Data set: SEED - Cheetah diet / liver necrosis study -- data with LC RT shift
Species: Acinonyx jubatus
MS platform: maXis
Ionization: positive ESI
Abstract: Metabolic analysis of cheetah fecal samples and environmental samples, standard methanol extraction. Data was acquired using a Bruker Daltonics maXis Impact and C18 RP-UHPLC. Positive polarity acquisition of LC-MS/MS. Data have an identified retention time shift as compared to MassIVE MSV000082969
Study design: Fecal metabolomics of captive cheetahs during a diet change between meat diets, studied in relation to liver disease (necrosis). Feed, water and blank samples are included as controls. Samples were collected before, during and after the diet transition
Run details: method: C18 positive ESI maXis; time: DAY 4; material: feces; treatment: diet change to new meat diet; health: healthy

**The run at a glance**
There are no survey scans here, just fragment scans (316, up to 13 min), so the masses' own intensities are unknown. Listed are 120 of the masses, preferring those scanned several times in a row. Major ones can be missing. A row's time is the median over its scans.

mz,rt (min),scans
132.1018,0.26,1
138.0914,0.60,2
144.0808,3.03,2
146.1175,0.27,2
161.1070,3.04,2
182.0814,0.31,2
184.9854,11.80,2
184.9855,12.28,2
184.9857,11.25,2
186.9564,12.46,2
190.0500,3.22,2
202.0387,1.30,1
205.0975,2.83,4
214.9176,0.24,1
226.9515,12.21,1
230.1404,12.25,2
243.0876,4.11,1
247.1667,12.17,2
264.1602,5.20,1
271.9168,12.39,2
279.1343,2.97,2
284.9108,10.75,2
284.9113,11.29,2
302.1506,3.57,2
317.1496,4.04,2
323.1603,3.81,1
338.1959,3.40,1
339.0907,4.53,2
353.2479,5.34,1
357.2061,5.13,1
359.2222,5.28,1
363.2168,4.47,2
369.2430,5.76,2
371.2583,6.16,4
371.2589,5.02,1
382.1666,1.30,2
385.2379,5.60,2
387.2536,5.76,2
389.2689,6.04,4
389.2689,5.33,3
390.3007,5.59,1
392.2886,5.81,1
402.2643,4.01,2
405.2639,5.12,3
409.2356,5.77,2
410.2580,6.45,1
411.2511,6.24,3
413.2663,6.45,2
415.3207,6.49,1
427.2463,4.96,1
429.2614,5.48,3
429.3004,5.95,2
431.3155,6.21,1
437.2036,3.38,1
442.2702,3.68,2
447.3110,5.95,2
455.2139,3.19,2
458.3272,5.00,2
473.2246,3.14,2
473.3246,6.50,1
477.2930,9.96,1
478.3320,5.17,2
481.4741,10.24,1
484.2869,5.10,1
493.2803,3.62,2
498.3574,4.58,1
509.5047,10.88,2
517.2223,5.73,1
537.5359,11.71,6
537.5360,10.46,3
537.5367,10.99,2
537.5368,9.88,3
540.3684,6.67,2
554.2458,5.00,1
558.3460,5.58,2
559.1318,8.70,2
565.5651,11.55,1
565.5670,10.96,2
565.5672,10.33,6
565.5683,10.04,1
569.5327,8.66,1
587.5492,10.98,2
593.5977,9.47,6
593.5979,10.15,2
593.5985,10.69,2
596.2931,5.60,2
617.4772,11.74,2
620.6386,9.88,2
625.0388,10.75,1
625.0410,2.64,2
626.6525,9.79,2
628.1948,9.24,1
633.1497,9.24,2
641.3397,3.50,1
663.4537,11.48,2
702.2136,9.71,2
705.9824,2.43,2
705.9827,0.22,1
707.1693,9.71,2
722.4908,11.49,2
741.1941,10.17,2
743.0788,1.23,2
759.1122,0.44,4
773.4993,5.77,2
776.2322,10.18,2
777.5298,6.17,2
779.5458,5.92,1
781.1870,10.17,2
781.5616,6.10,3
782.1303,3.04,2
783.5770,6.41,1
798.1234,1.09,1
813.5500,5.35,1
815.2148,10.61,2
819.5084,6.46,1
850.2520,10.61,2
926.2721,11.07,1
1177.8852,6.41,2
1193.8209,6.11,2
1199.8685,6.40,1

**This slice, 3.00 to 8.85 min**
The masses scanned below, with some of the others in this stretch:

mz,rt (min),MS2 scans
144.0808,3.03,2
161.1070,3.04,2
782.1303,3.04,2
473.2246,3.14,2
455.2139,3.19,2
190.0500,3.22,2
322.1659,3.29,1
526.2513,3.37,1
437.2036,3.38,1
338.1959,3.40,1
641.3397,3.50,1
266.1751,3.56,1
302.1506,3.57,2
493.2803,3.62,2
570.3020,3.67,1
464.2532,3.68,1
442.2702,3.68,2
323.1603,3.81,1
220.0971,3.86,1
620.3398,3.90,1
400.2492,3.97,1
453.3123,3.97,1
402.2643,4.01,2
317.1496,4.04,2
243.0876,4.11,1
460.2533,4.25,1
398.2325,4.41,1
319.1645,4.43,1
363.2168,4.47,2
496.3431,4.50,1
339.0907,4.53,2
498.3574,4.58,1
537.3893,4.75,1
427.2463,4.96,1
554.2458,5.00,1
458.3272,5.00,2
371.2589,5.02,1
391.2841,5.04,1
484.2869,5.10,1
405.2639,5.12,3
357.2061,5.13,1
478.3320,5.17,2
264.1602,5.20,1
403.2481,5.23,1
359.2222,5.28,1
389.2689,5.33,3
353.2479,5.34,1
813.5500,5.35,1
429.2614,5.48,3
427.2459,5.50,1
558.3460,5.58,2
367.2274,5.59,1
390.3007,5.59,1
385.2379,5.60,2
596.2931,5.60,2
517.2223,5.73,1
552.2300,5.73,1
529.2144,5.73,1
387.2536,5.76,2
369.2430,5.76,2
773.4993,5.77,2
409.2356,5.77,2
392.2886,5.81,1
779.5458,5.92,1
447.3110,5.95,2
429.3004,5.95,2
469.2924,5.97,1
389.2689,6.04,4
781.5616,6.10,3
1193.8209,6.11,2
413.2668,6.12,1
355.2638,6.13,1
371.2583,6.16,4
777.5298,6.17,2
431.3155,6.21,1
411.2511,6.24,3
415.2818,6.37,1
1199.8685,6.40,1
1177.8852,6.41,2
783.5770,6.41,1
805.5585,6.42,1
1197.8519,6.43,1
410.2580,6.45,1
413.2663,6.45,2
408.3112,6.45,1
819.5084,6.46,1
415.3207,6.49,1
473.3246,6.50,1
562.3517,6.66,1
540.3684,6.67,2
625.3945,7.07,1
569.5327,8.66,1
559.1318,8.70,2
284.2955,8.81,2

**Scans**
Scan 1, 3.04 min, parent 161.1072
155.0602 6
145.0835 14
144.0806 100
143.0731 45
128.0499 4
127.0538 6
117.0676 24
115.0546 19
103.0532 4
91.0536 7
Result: Composition C10H13N2+; not identified further. Estimated probability 1.00. Class: Indoles and derivatives.
Fragment ions: m/z 91.0536 C7H7+ | m/z 115.0546 C9H7+ | m/z 143.0731 C10H9N+• | m/z 144.0806 C10H10N+

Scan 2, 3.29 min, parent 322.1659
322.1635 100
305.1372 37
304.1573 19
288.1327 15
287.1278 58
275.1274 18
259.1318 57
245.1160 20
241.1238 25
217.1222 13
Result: Ion formula probably C17H24NO5+.

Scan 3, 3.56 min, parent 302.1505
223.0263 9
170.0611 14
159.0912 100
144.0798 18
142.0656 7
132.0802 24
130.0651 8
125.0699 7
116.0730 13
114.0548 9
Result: [M+H]+ of C16H19N3O3; a weak lead is trp-pro, NC(Cc1c[nH]c2ccccc12)C(=O)N1CCCC1C(=O)O or something close to it. Estimated probability 0.66. Class: Carboxylic acids and derivatives. This scan alone may not settle the call.
Fragment ions: m/z 114.0548 C5H8NO2+ | m/z 130.0651 C9H8N+ | m/z 132.0802 C9H10N+ | m/z 142.0656 C10H8N+ | m/z 159.0912 C10H11N2+

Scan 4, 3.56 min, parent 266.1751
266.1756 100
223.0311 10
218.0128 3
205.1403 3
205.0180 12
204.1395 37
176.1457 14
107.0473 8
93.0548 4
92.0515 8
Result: Ion formula probably C15H24NO3+.

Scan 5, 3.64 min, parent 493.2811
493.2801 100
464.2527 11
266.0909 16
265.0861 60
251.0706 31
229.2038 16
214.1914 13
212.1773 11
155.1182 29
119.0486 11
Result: [M+H]+ of C28H36N4O4; a weak lead is O=C1C2c3cc(ccc3OC2c2ccc(O)cc2)C2CC(O)=NCCCN1CCCCNCCCN2 or something close to it. Estimated probability 0.51.
Possible structures for C28H36N4O4 [M+H]+ (probability): O=C1C2c3cc(ccc3OC2c2ccc(O)cc2)C2CC(O)=NCCCN1CCCCNCCCN2 0.35 | O=C1CC2NCCCNCCCCN(CCCN1)C(=O)C=Cc1ccc(O)c(c1)Oc1ccc2cc1 0.12 | O=C1CC2NCCCNCCCCN(CCCN1)C(=O)C1c3c(cccc32)OC1c1ccc(O)cc1 0.11 | O=C1CC2NCCCCNCCCN(CCCN1)C(=O)C1c3cc2ccc3OC1c1ccc(O)cc1 0.06 | something else 0.36
Fragment ions: m/z 119.0486 C8H7O+ | m/z 155.1182 C8H15N2O+ | m/z 214.1914 C11H24N3O+ | m/z 251.0706 C16H11O3+ | m/z 265.0861 C17H13O3+ | m/z 493.2801 C28H37N4O4+ precursor

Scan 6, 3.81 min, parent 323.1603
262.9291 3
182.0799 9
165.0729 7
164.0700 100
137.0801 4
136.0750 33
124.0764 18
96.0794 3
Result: Ion formula probably C16H23N2O5+. Estimated probability 0.51.
Fragment ions: m/z 124.0764 C7H10NO+ | m/z 136.0750 C8H10NO+ | m/z 164.0700 C9H10NO2+

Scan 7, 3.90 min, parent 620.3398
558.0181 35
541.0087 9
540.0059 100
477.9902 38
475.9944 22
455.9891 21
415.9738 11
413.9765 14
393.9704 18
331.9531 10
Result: Ion formula probably C29H46N7O8+. Another ion of the same compound would help confirm this. Much of the strong signal is not assigned to this ion.

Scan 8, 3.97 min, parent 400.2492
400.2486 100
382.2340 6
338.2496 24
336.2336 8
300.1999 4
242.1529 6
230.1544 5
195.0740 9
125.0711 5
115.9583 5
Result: Precursor loses CH2O2 + H2O to 336.2336. Fragments with one fitting formula: 125.0711 C6H9N2O+. Formula: undetermined. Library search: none.

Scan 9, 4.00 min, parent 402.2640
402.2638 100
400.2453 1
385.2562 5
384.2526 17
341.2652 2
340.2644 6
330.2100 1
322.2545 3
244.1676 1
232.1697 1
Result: Likely formula C24H35NO4 ([M+H]+, ion C24H36NO4+). Estimated probability 0.87.
Fragment ions: m/z 232.1697 C15H22NO+ | m/z 340.2644 C23H34NO+ | m/z 384.2526 C24H34NO3+ | m/z 402.2638 C24H36NO4+ precursor

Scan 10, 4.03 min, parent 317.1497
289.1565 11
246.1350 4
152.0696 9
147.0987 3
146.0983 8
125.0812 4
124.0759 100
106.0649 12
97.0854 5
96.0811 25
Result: Likely formula C17H20N2O4 ([M+H]+, ion C17H21N2O4+). This scan alone may not settle the call. Estimated probability 0.77.
Possible structures for C17H20N2O4 [M+H]+ (probability): Cc1c(C=O)[nH]c(Cc2[nH]c(C=O)c(C)c2CCC(=O)O)c1C (in silico) 0.11 | something else 0.89
Fragment ions: m/z 96.0811 C6H10N+ | m/z 106.0649 C7H8N+ | m/z 124.0759 C7H10NO+ | m/z 152.0696 C8H10NO2+

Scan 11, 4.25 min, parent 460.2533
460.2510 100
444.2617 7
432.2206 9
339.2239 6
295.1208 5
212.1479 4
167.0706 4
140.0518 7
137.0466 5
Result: Ion formula probably C26H38NO4S+. May be an in-source fragment. Estimated probability 0.54.
Fragment ions: m/z 137.0466 C7H7NO2+• | m/z 140.0518 C7H10NS+ | m/z 167.0706 C9H11O3+ | m/z 432.2206 C24H34NO4S+ | m/z 460.2510 C26H38NO4S+ precursor

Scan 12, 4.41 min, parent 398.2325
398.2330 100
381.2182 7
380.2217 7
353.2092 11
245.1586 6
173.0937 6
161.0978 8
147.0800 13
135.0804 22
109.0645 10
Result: Composition C24H32NO4+; not identified further. Estimated probability 0.92.
Possible structures for C24H28O4 [M+NH4]+ (probability): C=CCc1cc(C(C)(C)c2ccc(OCC3CO3)cc2)ccc1OCC1CO1 0.14 | something else 0.86
Fragment ions: m/z 109.0645 C7H9O+ | m/z 135.0804 C9H11O+ | m/z 147.0800 C10H11O+ | m/z 380.2217 C24H30NO3+ | m/z 398.2330 C24H32NO4+ precursor

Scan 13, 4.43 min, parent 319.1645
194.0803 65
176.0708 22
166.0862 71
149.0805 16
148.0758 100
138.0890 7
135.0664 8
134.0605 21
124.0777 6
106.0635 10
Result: Likely formula C17H22N2O4 ([M+H]+, ion C17H23N2O4+). Estimated probability 0.88.
Fragment ions: m/z 134.0605 C8H8NO+ | m/z 148.0758 C9H10NO+ | m/z 166.0862 C9H12NO2+ | m/z 176.0708 C10H10NO2+ | m/z 194.0803 C10H12NO3+

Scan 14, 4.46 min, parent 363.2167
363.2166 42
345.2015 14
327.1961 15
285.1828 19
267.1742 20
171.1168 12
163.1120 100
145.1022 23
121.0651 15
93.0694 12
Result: Likely formula C21H30O5 ([M+H]+, ion C21H31O5+). Estimated probability 0.94. Class: Steroids and steroid derivatives.
Possible structures for C21H30O5 [M+H]+ (probability): CC12CCC(=O)C=C1CCC1C2C(=O)CC2(C)C1CCC2(O)C(O)CO 0.16 | CC(=O)C1C(O)C(O)C2C3CCC4=CC(=O)CCC4(C)C3C(O)CC12C 0.03 | CC12CCC(=O)C=C1CCC1C2C(=O)CC2(C)C(C(O)CO)CCC12O 0.03 | something else 0.78
Fragment ions: m/z 93.0694 C7H9+ | m/z 121.0651 C8H9O+ | m/z 163.1120 C11H15O+ | m/z 171.1168 C13H15+ | m/z 267.1742 C19H23O+ | m/z 327.1961 C21H27O3+ | m/z 363.2166 C21H31O5+ precursor

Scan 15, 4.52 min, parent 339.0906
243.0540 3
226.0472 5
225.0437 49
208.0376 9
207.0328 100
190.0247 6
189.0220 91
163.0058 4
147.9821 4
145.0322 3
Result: Likely siloxane background ion. Estimated probability 0.95.

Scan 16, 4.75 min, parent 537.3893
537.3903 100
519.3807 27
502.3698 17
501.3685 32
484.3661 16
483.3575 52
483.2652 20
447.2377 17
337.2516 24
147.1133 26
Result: Likely formula C30H52N2O6 ([M+H]+, ion C30H53N2O6+).

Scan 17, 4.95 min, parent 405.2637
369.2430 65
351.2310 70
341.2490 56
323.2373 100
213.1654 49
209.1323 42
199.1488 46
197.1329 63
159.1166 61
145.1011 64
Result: Likely formula C24H36O5 ([M+H]+, ion C24H37O5+). Estimated probability 0.94. Class: Steroids and steroid derivatives.
Possible structures for C24H36O5 [M+H]+ (probability): 7beta-hydroxy-3,12-dioxo-5beta-cholan-24-oate, CC(CCC(=O)O)C1CCC2C3C(O)CC4CC(=O)CCC4(C)C3CC(=O)C12C 0.28 | CC(CCC(=O)O)C1CCC2C3CC(=O)C4CC(=O)CCC4(C)C3CC(O)C12C 0.03 | something else 0.69
Fragment ions: m/z 145.1011 C11H13+ | m/z 159.1166 C12H15+ | m/z 197.1329 C15H17+ | m/z 199.1488 C15H19+ | m/z 209.1323 C16H17+ | m/z 323.2373 C23H31O+ | m/z 351.2310 C24H31O2+ | m/z 369.2430 C24H33O3+

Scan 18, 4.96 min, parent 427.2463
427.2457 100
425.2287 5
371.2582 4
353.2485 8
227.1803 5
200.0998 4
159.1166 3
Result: Ion formula probably C24H36NaO5+. This scan alone may not settle the call. Estimated probability 0.74.
Possible structures for C24H36O5 [M+Na]+ (probability): COC(=O)CC1C(Cc2cc(OC)c(C(C)C)c(OC)c2OC)=CCCC1(C)C 0.15 | something else 0.85
Fragment ions: m/z 159.1166 C12H15+ | m/z 227.1803 C17H23+ | m/z 353.2485 C24H33O2+ | m/z 427.2457 C24H36NaO5+ precursor

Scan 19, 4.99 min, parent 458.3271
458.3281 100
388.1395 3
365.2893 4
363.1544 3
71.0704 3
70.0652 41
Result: Fragments with one fitting formula: 70.0652 C4H8N+. Commonly read as 70.0652 (proline immonium), though other structures fit. Candidate ion formulas, none certain: C28H44NO4+, score 0.12. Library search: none.

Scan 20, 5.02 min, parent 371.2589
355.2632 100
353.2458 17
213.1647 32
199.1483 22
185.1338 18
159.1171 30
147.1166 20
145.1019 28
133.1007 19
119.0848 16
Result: Composition C24H35O3+; not identified further. Estimated probability 1.00. Class: Steroids and steroid derivatives.
Fragment ions: m/z 119.0848 C9H11+ | m/z 133.1007 C10H13+ | m/z 145.1019 C11H13+ | m/z 147.1166 C11H15+ | m/z 159.1171 C12H15+ | m/z 199.1483 C15H19+ | m/z 213.1647 C16H21+

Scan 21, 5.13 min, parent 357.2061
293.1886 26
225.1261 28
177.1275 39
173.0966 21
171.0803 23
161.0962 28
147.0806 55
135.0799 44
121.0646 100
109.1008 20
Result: Likely formula C22H28O4 ([M+H]+, ion C22H29O4+). Estimated probability 0.78. Class: Steroids and steroid derivatives.
Possible structures for C22H28O4 [M+H]+ (probability): CC1CC2C3CCC4=CC(=O)C=CC4(C)C3C(O)CC2(C)C1C(=O)C=O 0.06 | CC1CC2C3CCC4=CC(=O)C=CC4(C)C3CCC2(C)C1C(=O)C(=O)O 0.04 | something else 0.90
Fragment ions: m/z 109.1008 C8H13+ | m/z 121.0646 C8H9O+ | m/z 135.0799 C9H11O+ | m/z 147.0806 C10H11O+ | m/z 161.0962 C11H13O+ | m/z 171.0803 C12H11O+ | m/z 173.0966 C12H13O+ | m/z 177.1275 C12H17O+

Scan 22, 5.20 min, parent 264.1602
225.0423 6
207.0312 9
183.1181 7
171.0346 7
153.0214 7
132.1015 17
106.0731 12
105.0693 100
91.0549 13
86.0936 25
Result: Fragments with one fitting formula: 132.1015 C6H14NO2+, 105.0693 C8H9+. Candidate ion formulas, none certain: C15H22NO3+, score 0.16. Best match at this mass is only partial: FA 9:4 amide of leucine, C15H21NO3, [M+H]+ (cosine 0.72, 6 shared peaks).

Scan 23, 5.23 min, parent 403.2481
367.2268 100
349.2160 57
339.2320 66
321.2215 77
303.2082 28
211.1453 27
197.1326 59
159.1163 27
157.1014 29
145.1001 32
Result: Likely formula C24H34O5 ([M+H]+, ion C24H35O5+). Estimated probability 0.93. Class: Steroids and steroid derivatives.
Possible structures for C24H34O5 [M+H]+ (probability): Dehydrocholic acid, CC(CCC(=O)O)C1CCC2C3C(=O)CC4CC(=O)CCC4(C)C3CC(=O)C12C 0.13 | CC(CCC(=O)O)C1CCC2C3CC(=O)C4CC(=O)CCC4(C)C3CC(=O)C12C 0.10 | something else 0.77
Fragment ions: m/z 157.1014 C12H13+ | m/z 159.1163 C12H15+ | m/z 197.1326 C15H17+ | m/z 321.2215 C23H29O+ | m/z 339.2320 C23H31O2+ | m/z 349.2160 C24H29O2+ | m/z 367.2268 C24H31O3+

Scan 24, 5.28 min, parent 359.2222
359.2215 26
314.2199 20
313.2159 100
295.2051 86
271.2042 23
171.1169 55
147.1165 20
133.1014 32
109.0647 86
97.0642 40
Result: Likely formula C22H30O4 ([M+H]+, ion C22H31O4+). Estimated probability 0.95. Class: Steroids and steroid derivatives.
Possible structures for C22H30O4 [M+H]+ (probability): CC(=O)C1(OC=O)CCC2C3CCC4=CC(=O)CCC4(C)C3CCC21C 0.04 | CC1CC2C3CCC4=CC(=O)CCC4(C)C3CCC2(C)C1C(=O)C(=O)O 0.04 | 3-hydroxy-9-oxo-9,10-seco-23,24-bisnor-1,3,5-cholatrienoate, Cc1ccc(O)cc1CCC1C(=O)CCC2(C)C(C(C)C(=O)O)CCC12 0.03 | CC(C(=O)O)C1CCC2C3CCC4=CC(=O)CCC4(C)C3CC(=O)C12C (in silico) 0.03 | something else 0.86
Fragment ions: m/z 97.0642 C6H9O+ | m/z 109.0647 C7H9O+ | m/z 133.1014 C10H13+ | m/z 147.1165 C11H15+ | m/z 171.1169 C13H15+ | m/z 295.2051 C21H27O+ | m/z 313.2159 C21H29O2+ | m/z 359.2215 C22H31O4+ precursor

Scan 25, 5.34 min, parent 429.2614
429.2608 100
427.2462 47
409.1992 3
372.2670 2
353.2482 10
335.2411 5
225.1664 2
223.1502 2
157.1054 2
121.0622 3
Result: Composition C24H38NaO5+; not identified further.

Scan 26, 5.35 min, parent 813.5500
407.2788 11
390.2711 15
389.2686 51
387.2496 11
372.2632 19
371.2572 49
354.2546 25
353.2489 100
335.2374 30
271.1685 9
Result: Composition C48H77O10+; not identified further.

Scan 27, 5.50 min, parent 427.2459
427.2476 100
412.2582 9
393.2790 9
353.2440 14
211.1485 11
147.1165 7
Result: Ion formula probably C24H36NaO5+. Estimated probability 0.87.
Fragment ions: m/z 147.1165 C11H15+ | m/z 211.1485 C16H19+ | m/z 353.2440 C22H34NaO2+ | m/z 427.2476 C24H36NaO5+ precursor

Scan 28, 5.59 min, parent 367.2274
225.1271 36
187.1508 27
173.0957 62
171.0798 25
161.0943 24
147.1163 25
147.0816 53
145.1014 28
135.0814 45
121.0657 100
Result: Composition C24H31O3+; not identified further. Estimated probability 1.00. Class: Steroids and steroid derivatives.
Fragment ions: m/z 121.0657 C8H9O+ | m/z 135.0814 C9H11O+ | m/z 145.1014 C11H13+ | m/z 147.1163 C11H15+ | m/z 171.0798 C12H11O+ | m/z 173.0957 C12H13O+ | m/z 225.1271 C16H17O+

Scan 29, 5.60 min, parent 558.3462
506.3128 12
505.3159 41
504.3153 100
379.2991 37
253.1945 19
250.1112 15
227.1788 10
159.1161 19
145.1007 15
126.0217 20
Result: [M+H]+ of C29H51NO7S; a weak lead is CC(CCCC(C)C1CCC2C3C(O)CC4CC(O)CCC4(C)C3CC(O)C12C)C(=O)NCCS(=O)(=O)O or something close to it. Estimated probability 0.51. Class: Steroids and steroid derivatives.
Possible structures for C29H51NO7S [M+H]+ (probability): CC(CCCC(C)C1CCC2C3C(O)CC4CC(O)CCC4(C)C3CC(O)C12C)C(=O)NCCS(=O)(=O)O 0.27 | CC(CCCC(C)C1C(O)CC2C3C(O)CC4CC(O)CCC4(C)C3CCC21C)C(=O)NCCS(=O)(=O)O (in silico) 0.06 | CC(CCCC(C)C1CCC2C3C(O)CC4CC(O)CC(O)C4(C)C3CCC12C)C(=O)NCCS(=O)(=O)O 0.05 | something else 0.62
Fragment ions: m/z 126.0217 C2H8NO3S+ | m/z 145.1007 C11H13+ | m/z 159.1161 C12H15+ | m/z 227.1788 C17H23+ | m/z 250.1112 C10H20NO4S+ | m/z 253.1945 C19H25+ | m/z 379.2991 C27H39O+ | m/z 504.3153 C29H46NO4S+

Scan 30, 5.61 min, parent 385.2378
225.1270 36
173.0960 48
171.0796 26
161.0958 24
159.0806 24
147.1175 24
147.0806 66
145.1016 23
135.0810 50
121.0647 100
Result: Likely formula C24H32O4 ([M+H]+, ion C24H33O4+). Estimated probability 0.80. Class: Steroids and steroid derivatives.
Possible structures for C24H32O4 [M+H]+ (probability): CC(C=CC(=O)O)C1CCC2C3CCC4=CC(=O)C=CC4(C)C3CC(O)C12C 0.12 | CC12C=CC(=O)C=C1CCC1C2CCC2(C)C1C1CCC1C2(O)CCC(=O)O 0.04 | something else 0.84
Fragment ions: m/z 121.0647 C8H9O+ | m/z 135.0810 C9H11O+ | m/z 145.1016 C11H13+ | m/z 147.0806 C10H11O+ | m/z 147.1175 C11H15+ | m/z 159.0806 C11H11O+ | m/z 161.0958 C11H13O+ | m/z 171.0796 C12H11O+ | m/z 173.0960 C12H13O+ | m/z 225.1270 C16H17O+

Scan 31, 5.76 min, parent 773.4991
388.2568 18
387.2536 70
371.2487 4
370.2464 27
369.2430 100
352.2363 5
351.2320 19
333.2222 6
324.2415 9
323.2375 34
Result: Composition C48H69O8+; not identified further. Estimated probability 0.93. Class: Steroids and steroid derivatives.
Fragment ions: m/z 323.2375 C23H31O+ | m/z 333.2222 C24H29O+ | m/z 351.2320 C24H31O2+ | m/z 369.2430 C24H33O3+ | m/z 387.2536 C24H35O4+

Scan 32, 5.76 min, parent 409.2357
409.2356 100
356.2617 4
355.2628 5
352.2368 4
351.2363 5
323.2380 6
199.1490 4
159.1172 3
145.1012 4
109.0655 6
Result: Composition C24H34NaO4+; not identified further. Another ion of the same compound would help confirm this. Estimated probability 0.93.
Fragment ions: m/z 109.0655 C7H9O+ | m/z 145.1012 C11H13+ | m/z 159.1172 C12H15+ | m/z 199.1490 C15H19+ | m/z 323.2380 C23H31O+ | m/z 352.2368 C22H33NaO2+• | m/z 409.2356 C24H34NaO4+ precursor

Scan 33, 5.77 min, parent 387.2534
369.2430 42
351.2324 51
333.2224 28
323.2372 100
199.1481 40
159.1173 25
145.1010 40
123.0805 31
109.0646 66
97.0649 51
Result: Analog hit: 12-Ketolithocholic acid | CC(CCC(=O)O)C1CCC2C3CCC4CC(O)CCC4(C)C3CC(=O)C12C | [M+H-H2O]+ | delta +13.9793 | +O -H2. Ion formula C24H35O4+. The scaffold is a hypothesis.
Fragment ions: m/z 123.0805 C8H11O+ | m/z 145.1010 C11H13+ | m/z 159.1173 C12H15+ | m/z 199.1481 C15H19+ | m/z 323.2372 C23H31O+ | m/z 333.2224 C24H29O+ | m/z 351.2324 C24H31O2+ | m/z 369.2430 C24H33O3+

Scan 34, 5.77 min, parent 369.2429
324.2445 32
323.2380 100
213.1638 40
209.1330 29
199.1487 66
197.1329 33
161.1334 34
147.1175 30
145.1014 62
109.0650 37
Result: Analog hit: 12-Ketolithocholic acid | CC(CCC(=O)O)C1CCC2C3CCC4CC(O)CCC4(C)C3CC(=O)C12C | [M+H-2H2O]+ | delta +13.9793 | +O -H2. Ion formula C24H33O3+. Treat the relationship as a lead only.
Fragment ions: m/z 109.0650 C7H9O+ | m/z 145.1014 C11H13+ | m/z 147.1175 C11H15+ | m/z 161.1334 C12H17+ | m/z 197.1329 C15H17+ | m/z 199.1487 C15H19+ | m/z 209.1330 C16H17+ | m/z 213.1638 C16H21+ | m/z 323.2380 C23H31O+ | m/z 324.2445 C23H32O+•

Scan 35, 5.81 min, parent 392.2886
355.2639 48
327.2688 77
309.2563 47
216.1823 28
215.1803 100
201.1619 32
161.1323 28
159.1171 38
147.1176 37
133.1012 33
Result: [M+H]+ of C24H38O4; a weak lead is 12-Ketolithocholic acid, CC(CCC(=O)O)C1CCC2C3CCC4CC(O)CCC4(C)C3CC(=O)C12C or something close to it. Estimated probability 0.68. Class: Steroids and steroid derivatives. What was isolated is the M+1 isotope of that ion.

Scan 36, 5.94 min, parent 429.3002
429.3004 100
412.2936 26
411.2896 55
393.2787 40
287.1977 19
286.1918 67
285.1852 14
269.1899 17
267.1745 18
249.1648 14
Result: Composition C27H41O4+; not identified further. Estimated probability 0.98. Class: Steroids and steroid derivatives.
Fragment ions: m/z 267.1745 C19H23O+ | m/z 269.1899 C19H25O+ | m/z 285.1852 C19H25O2+ | m/z 286.1918 C19H26O2+• | m/z 393.2787 C27H37O2+ | m/z 411.2896 C27H39O3+ | m/z 429.3004 C27H41O4+ precursor

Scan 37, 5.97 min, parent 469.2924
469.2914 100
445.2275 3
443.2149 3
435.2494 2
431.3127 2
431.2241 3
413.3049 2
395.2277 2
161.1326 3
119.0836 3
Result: Ion formula probably C27H42NaO5+. This scan alone may not settle the call.

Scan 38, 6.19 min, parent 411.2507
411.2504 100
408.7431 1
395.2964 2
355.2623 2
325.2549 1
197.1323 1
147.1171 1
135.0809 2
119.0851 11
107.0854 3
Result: Likely formula C24H36O4 ([M+Na]+, ion C24H36NaO4+). Estimated probability 0.83. Class: Steroids and steroid derivatives.
Possible structures for C24H36O4 [M+Na]+ (probability): 3,12-Diketocholanic acid, CC(CCC(=O)O)C1CCC2C3CCC4CC(=O)CCC4(C)C3CC(=O)C12C 0.39 | 7alpha-hydroxy-3-oxochol-4-en-24-oate, CC(CCC(=O)O)C1CCC2C3C(O)CC4=CC(=O)CCC4(C)C3CCC12C 0.16 | 3,6-Diketocholanic acid, CC(CCC(=O)O)C1CCC2C3CC(=O)C4CC(=O)CCC4(C)C3CCC12C 0.08 | CC(CCC(=O)O)C1CC(=O)C2=C3CCC4CC(O)CCC4(C)C3CCC21C 0.05 | something else 0.32
Fragment ions: m/z 107.0854 C8H11+ | m/z 119.0851 C9H11+ | m/z 135.0809 C9H11O+ | m/z 147.1171 C11H15+ | m/z 197.1323 C15H17+ | m/z 411.2504 C24H36NaO4+ precursor

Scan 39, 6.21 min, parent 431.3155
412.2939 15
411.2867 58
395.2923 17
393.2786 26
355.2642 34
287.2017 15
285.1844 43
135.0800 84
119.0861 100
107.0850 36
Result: Composition C27H43O4+; not identified further. Estimated probability 0.96.
Fragment ions: m/z 107.0850 C8H11+ | m/z 119.0861 C9H11+ | m/z 135.0800 C9H11O+ | m/z 285.1844 C19H25O2+ | m/z 355.2642 C24H35O2+

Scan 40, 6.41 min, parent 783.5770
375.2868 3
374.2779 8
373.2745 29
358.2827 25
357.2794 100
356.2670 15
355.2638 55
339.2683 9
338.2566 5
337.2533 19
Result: [M+H]+ of C48H78O8; a weak lead is CC(CCC(=O)O)C1CCC2C3C(O)CC4CC(OC(=O)CCC(C)C5CCC6C7C(O)CC8CC(O)CCC8(C)C7CC(O)C56C)CCC4(C)C3CCC12C or something close to it. Estimated probability 0.52.
Possible structures for C48H78O8 [M+H]+ (probability): CC(CCC(=O)O)C1CCC2C3C(O)CC4CC(OC(=O)CCC(C)C5CCC6C7C(O)CC8CC(O)CCC8(C)C7CC(O)C56C)CCC4(C)C3CCC12C 0.38 | CC(CCC(=O)OC1CCC2(C)C(C1)CC(O)C1C2CC(O)C2(C)C(C(C)CCC(=O)O)CCC12)C1CCC2C3CCC4CC(O)CCC4(C)C3CC(O)C12C 0.10 | CC(CCC(=O)OC1CCC2(C)C(C1)CC(O)C1C2CC(O)C2(C)C(C(C)CCC(=O)O)CCC12)C1CCC2C3C(O)CC4CC(O)CCC4(C)C3CCC12C 0.07 | something else 0.45
Fragment ions: m/z 337.2533 C24H33O+ | m/z 339.2683 C24H35O+ | m/z 355.2638 C24H35O2+ | m/z 357.2794 C24H37O2+ | m/z 373.2745 C24H37O3+

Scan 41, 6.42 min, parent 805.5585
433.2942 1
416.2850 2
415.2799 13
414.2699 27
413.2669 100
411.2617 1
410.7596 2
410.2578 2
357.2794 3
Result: Elutes with scan 40, and together they fit one molecule, C48H78O8, as [M+H]+ there and [M+Na]+ here. [M+Na]+ of C48H78O8; a weak lead is CC(CCC(=O)O)C1CCC2C3C(O)CC4CC(OC(=O)CCC(C)C5CCC6C7C(O)CC8CC(O)CCC8(C)C7CC(O)C56C)CCC4(C)C3CCC12C or something close to it. Another ion of the same compound would help confirm this. Estimated probability 0.51.
Fragment ions: m/z 413.2669 C24H38NaO4+

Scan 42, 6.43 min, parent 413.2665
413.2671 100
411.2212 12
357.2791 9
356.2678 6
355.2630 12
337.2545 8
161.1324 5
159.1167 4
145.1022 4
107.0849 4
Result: Composition C24H38NaO4+; not identified further. Estimated probability 1.00. Class: Steroids and steroid derivatives.
Fragment ions: m/z 107.0849 C8H11+ | m/z 159.1167 C12H15+ | m/z 161.1324 C12H17+ | m/z 355.2630 C24H35O2+ | m/z 413.2671 C24H38NaO4+ precursor

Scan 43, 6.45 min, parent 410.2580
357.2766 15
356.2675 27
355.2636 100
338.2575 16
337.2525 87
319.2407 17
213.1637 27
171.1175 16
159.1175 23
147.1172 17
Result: Fragments with one fitting formula: 147.1172 C11H15+. Formula: undetermined. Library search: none.

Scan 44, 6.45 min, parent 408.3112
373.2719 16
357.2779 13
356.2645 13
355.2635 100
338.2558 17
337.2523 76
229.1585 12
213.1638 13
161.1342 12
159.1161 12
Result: [M+NH4]+ of C24H38O4; a weak lead is 7alpha-hydroxy-3-oxo-5beta-cholan-24-oate, CC(CCC(=O)O)C1CCC2C3C(O)CC4CC(=O)CCC4(C)C3CCC12C or something close to it. Estimated probability 0.67. Class: Steroids and steroid derivatives.
Possible structures for C24H38O4 [M+NH4]+ (probability): 7alpha-hydroxy-3-oxo-5beta-cholan-24-oate, CC(CCC(=O)O)C1CCC2C3C(O)CC4CC(=O)CCC4(C)C3CCC12C 0.40 | 12alpha-hydroxy-3-oxo-5beta-cholan-24-oate, CC(CCC(=O)O)C1CCC2C3CCC4CC(=O)CCC4(C)C3CC(O)C12C 0.24 | 3beta-Hydroxy-11-oxo-5beta-cholan-24-oic Acid, CC(CCC(=O)O)C1CCC2C3CCC4CC(O)CCC4(C)C3C(=O)CC12C 0.06 | CC(CCC(=O)O)C1CCC2C3CC(=O)C4CC(O)CCC4(C)C3CCC12C 0.05 | something else 0.25
Fragment ions: m/z 159.1161 C12H15+ | m/z 213.1638 C16H21+ | m/z 337.2523 C24H33O+ | m/z 355.2635 C24H35O2+

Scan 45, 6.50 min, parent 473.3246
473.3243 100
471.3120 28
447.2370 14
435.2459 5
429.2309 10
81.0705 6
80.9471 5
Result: Ion formula probably C27H46NaO5+. This scan alone may not settle the call.

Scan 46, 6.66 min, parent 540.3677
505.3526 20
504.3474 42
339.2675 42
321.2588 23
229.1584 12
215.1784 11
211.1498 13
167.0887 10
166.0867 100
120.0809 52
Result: [M+H]+ of Phe-DCA (C33H49NO5); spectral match. CC(CCC(=O)NC(Cc1ccccc1)C(=O)O)C1CCC2C3CCC4CC(O)CCC4(C)C3CC(O)C12C Ambiguous: Phenylalanine conjugated chenodeoxycholic acid (CC(CCC(=O)NC(Cc1ccccc1)C(=O)O)C1CCC2C3C(O)CC4CC(O)CCC4(C)C3CCC12C) fits too.
Fragment ions: m/z 120.0809 C8H10N+ | m/z 166.0867 C9H12NO2+ | m/z 229.1584 C16H21O+ | m/z 339.2675 C24H35O+ | m/z 504.3474 C33H46NO3+

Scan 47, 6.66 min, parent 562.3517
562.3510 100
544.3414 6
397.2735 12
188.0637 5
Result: Elutes with scan 46, and together they fit one molecule, C33H49NO5, as [M+H]+ there and [M+Na]+ here. [M+Na]+ of C33H49NO5; probably Phe-DCA, CC(CCC(=O)NC(Cc1ccccc1)C(=O)O)C1CCC2C3CCC4CC(O)CCC4(C)C3CC(O)C12C or a near isomer. Estimated probability 0.89. Class: Steroids and steroid derivatives.
Possible structures for C33H49NO5 [M+Na]+ (probability): Phe-DCA, CC(CCC(=O)NC(Cc1ccccc1)C(=O)O)C1CCC2C3CCC4CC(O)CCC4(C)C3CC(O)C12C 0.17 | Phenylalanine conjugated chenodeoxycholic acid, CC(CCC(=O)NC(Cc1ccccc1)C(=O)O)C1CCC2C3C(O)CC4CC(O)CCC4(C)C3CCC12C 0.04 | CC(CCC(=O)NC(Cc1ccccc1)C(=O)O)C1CCC2C3C(O)CC4CCCCC4(C)C3CC(O)C12C (in silico) 0.04 | something else 0.75
Fragment ions: m/z 397.2735 C26H37O3+ | m/z 544.3414 C33H47NNaO4+ | m/z 562.3510 C33H49NNaO5+ precursor

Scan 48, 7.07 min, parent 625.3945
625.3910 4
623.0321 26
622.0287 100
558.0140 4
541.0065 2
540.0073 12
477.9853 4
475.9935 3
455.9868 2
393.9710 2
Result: Ion formula probably C34H57O10+. This spectrum alone may not be enough to confirm it. Much of the strong signal is not assigned to this ion.

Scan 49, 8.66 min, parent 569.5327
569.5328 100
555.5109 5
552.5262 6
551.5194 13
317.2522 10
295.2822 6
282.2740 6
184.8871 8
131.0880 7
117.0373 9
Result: Likely inorganic or metal-containing ion. This scan alone may not settle the call. Estimated probability 0.78.

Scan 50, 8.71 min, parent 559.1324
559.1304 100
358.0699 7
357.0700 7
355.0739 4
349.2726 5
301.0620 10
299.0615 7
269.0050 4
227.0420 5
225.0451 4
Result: Likely siloxane background ion. This scan alone may not settle the call. Estimated probability 0.93.

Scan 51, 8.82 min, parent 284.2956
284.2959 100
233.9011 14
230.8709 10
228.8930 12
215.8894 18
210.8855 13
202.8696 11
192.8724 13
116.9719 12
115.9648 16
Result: Likely inorganic or metal-containing ion. Estimated probability 0.80.

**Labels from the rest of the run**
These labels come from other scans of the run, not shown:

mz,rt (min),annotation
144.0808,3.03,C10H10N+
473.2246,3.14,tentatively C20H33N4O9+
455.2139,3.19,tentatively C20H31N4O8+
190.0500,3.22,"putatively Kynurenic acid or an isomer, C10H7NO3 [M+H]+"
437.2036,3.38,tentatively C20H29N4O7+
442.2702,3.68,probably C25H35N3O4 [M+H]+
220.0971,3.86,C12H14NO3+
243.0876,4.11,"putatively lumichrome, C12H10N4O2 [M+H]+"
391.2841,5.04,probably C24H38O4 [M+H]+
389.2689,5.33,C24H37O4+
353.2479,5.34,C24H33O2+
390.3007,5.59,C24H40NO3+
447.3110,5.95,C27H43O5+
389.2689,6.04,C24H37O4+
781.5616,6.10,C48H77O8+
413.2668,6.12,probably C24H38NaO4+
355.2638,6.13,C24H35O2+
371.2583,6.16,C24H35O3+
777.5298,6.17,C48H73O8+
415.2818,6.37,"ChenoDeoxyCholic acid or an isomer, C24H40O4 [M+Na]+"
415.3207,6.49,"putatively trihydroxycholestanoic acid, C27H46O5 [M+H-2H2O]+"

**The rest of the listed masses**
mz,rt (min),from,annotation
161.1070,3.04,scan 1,C10H13N2+
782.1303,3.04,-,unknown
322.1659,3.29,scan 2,tentatively C17H24NO5+
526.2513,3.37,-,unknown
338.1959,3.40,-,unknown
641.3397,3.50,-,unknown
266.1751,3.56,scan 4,tentatively C15H24NO3+
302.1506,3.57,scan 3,"tentatively trp-pro or an isomer, C16H19N3O3 [M+H]+"
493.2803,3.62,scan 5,"tentatively O=C1C2c3cc(ccc3OC2c2ccc(O)cc2)C2CC(O)=NCCCN1CCCCNCCCN2 or an isomer, C28H36N4O4 [M+H]+"
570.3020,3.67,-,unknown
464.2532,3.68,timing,probably [M+Na]+ of the molecule that gives 442.2702 (C25H35N3O4)
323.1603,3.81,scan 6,tentatively C16H23N2O5+
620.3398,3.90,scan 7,tentatively C29H46N7O8+ (the spectrum may be mixed)
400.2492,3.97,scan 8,unknown
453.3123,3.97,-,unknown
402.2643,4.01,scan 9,probably C24H35NO4 [M+H]+
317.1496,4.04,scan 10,probably C17H20N2O4 [M+H]+
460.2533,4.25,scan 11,tentatively C26H38NO4S+
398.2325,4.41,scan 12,C24H32NO4+
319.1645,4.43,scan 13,probably C17H22N2O4 [M+H]+
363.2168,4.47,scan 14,probably C21H30O5 [M+H]+
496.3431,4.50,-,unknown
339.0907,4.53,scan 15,probably a siloxane background ion
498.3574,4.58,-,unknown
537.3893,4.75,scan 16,probably C30H52N2O6 [M+H]+
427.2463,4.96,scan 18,tentatively C24H36NaO5+
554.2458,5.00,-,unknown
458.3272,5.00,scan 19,unknown
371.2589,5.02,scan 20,C24H35O3+
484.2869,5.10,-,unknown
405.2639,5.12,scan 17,probably C24H36O5 [M+H]+
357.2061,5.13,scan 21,probably C22H28O4 [M+H]+
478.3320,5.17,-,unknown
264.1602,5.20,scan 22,unknown
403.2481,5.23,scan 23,probably C24H34O5 [M+H]+
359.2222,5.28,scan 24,probably C22H30O4 [M+H]+
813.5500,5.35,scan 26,probably C48H77O10+
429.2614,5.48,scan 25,probably C24H38NaO5+
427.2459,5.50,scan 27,tentatively C24H36NaO5+
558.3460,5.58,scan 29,"tentatively CC(CCCC(C)C1CCC2C3C(O)CC4CC(O)CCC4(C)C3CC(O)C12C)C(=O)NCCS(=O)(=O)O or an isomer, C29H51NO7S [M+H]+"
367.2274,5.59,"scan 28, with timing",probably [M+H-H2O]+ of the molecule that gives 385.2379 (C24H32O4)
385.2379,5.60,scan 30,probably C24H32O4 [M+H]+
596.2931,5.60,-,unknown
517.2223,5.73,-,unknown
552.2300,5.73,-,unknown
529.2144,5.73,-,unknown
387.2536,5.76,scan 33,C24H35O4+
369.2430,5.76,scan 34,C24H33O3+
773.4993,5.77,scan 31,C48H69O8+
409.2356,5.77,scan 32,probably C24H34NaO4+
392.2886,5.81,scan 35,perhaps an isotope peak of C24H39O4+
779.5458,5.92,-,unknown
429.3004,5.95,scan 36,C27H41O4+
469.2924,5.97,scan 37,tentatively C27H42NaO5+
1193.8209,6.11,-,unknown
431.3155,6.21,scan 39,C27H43O4+
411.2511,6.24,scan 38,probably C24H36O4 [M+Na]+
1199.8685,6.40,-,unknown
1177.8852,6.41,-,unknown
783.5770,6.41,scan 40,"tentatively CC(CCC(=O)O)C1CCC2C3C(O)CC4CC(OC(=O)CCC(C)C5CCC6C7C(O)CC8CC(O)CCC8(C)C7CC(O)C56C)CCC4(C)C3CCC12C or an isomer, C48H78O8 [M+H]+"
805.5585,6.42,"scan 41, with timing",probably [M+Na]+ of the molecule that gives 783.5770 (C48H78O8)
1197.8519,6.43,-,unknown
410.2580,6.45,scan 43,unknown
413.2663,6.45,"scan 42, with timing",probably [M+Na]+ of the molecule that gives 408.3112 (tentatively 7alpha-hydroxy-3-oxo-5beta-cholan-24-oate or an isomer)
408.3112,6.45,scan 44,"tentatively 7alpha-hydroxy-3-oxo-5beta-cholan-24-oate or an isomer, C24H38O4 [M+NH4]+"
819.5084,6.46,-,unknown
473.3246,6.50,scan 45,tentatively C27H46NaO5+
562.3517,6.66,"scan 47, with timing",probably [M+Na]+ of the molecule that gives 540.3684 (putatively Phe-DCA or an isomer)
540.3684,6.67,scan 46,"putatively Phe-DCA or an isomer, C33H49NO5 [M+H]+"
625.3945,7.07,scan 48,tentatively C34H57O10+ (the spectrum may be mixed)
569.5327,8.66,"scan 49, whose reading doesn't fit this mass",unknown
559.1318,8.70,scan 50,probably a siloxane background ion
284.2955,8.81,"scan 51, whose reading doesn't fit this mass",unknown

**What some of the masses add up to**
- At 3.68 min, 2 masses probably come from one molecule, C25H35N3O4: 442.2702 [M+H]+ and 464.2532 [M+Na]+.
- At 5.60 min, 2 masses probably come from one molecule, C24H32O4: 385.2379 [M+H]+ and 367.2274 [M+H-H2O]+.
- At 6.41 min, 2 masses probably come from one molecule, tentatively CC(CCC(=O)O)C1CCC2C3C(O)CC4CC(OC(=O)CCC(C)C5CCC6C7C(O)CC8CC(O)CCC8(C)C7CC(O)C56C)CCC4(C)C3CCC12C or an isomer (C48H78O8): 783.5770 [M+H]+ and 805.5585 [M+Na]+.
- At 6.45 min, 2 masses probably come from one molecule, tentatively 7alpha-hydroxy-3-oxo-5beta-cholan-24-oate or an isomer (C24H38O4): 408.3112 [M+NH4]+ and 413.2663 [M+Na]+.
- At 6.67 min, 2 masses probably come from one molecule, putatively Phe-DCA or an isomer (C33H49NO5): 540.3684 [M+H]+ and 562.3517 [M+Na]+.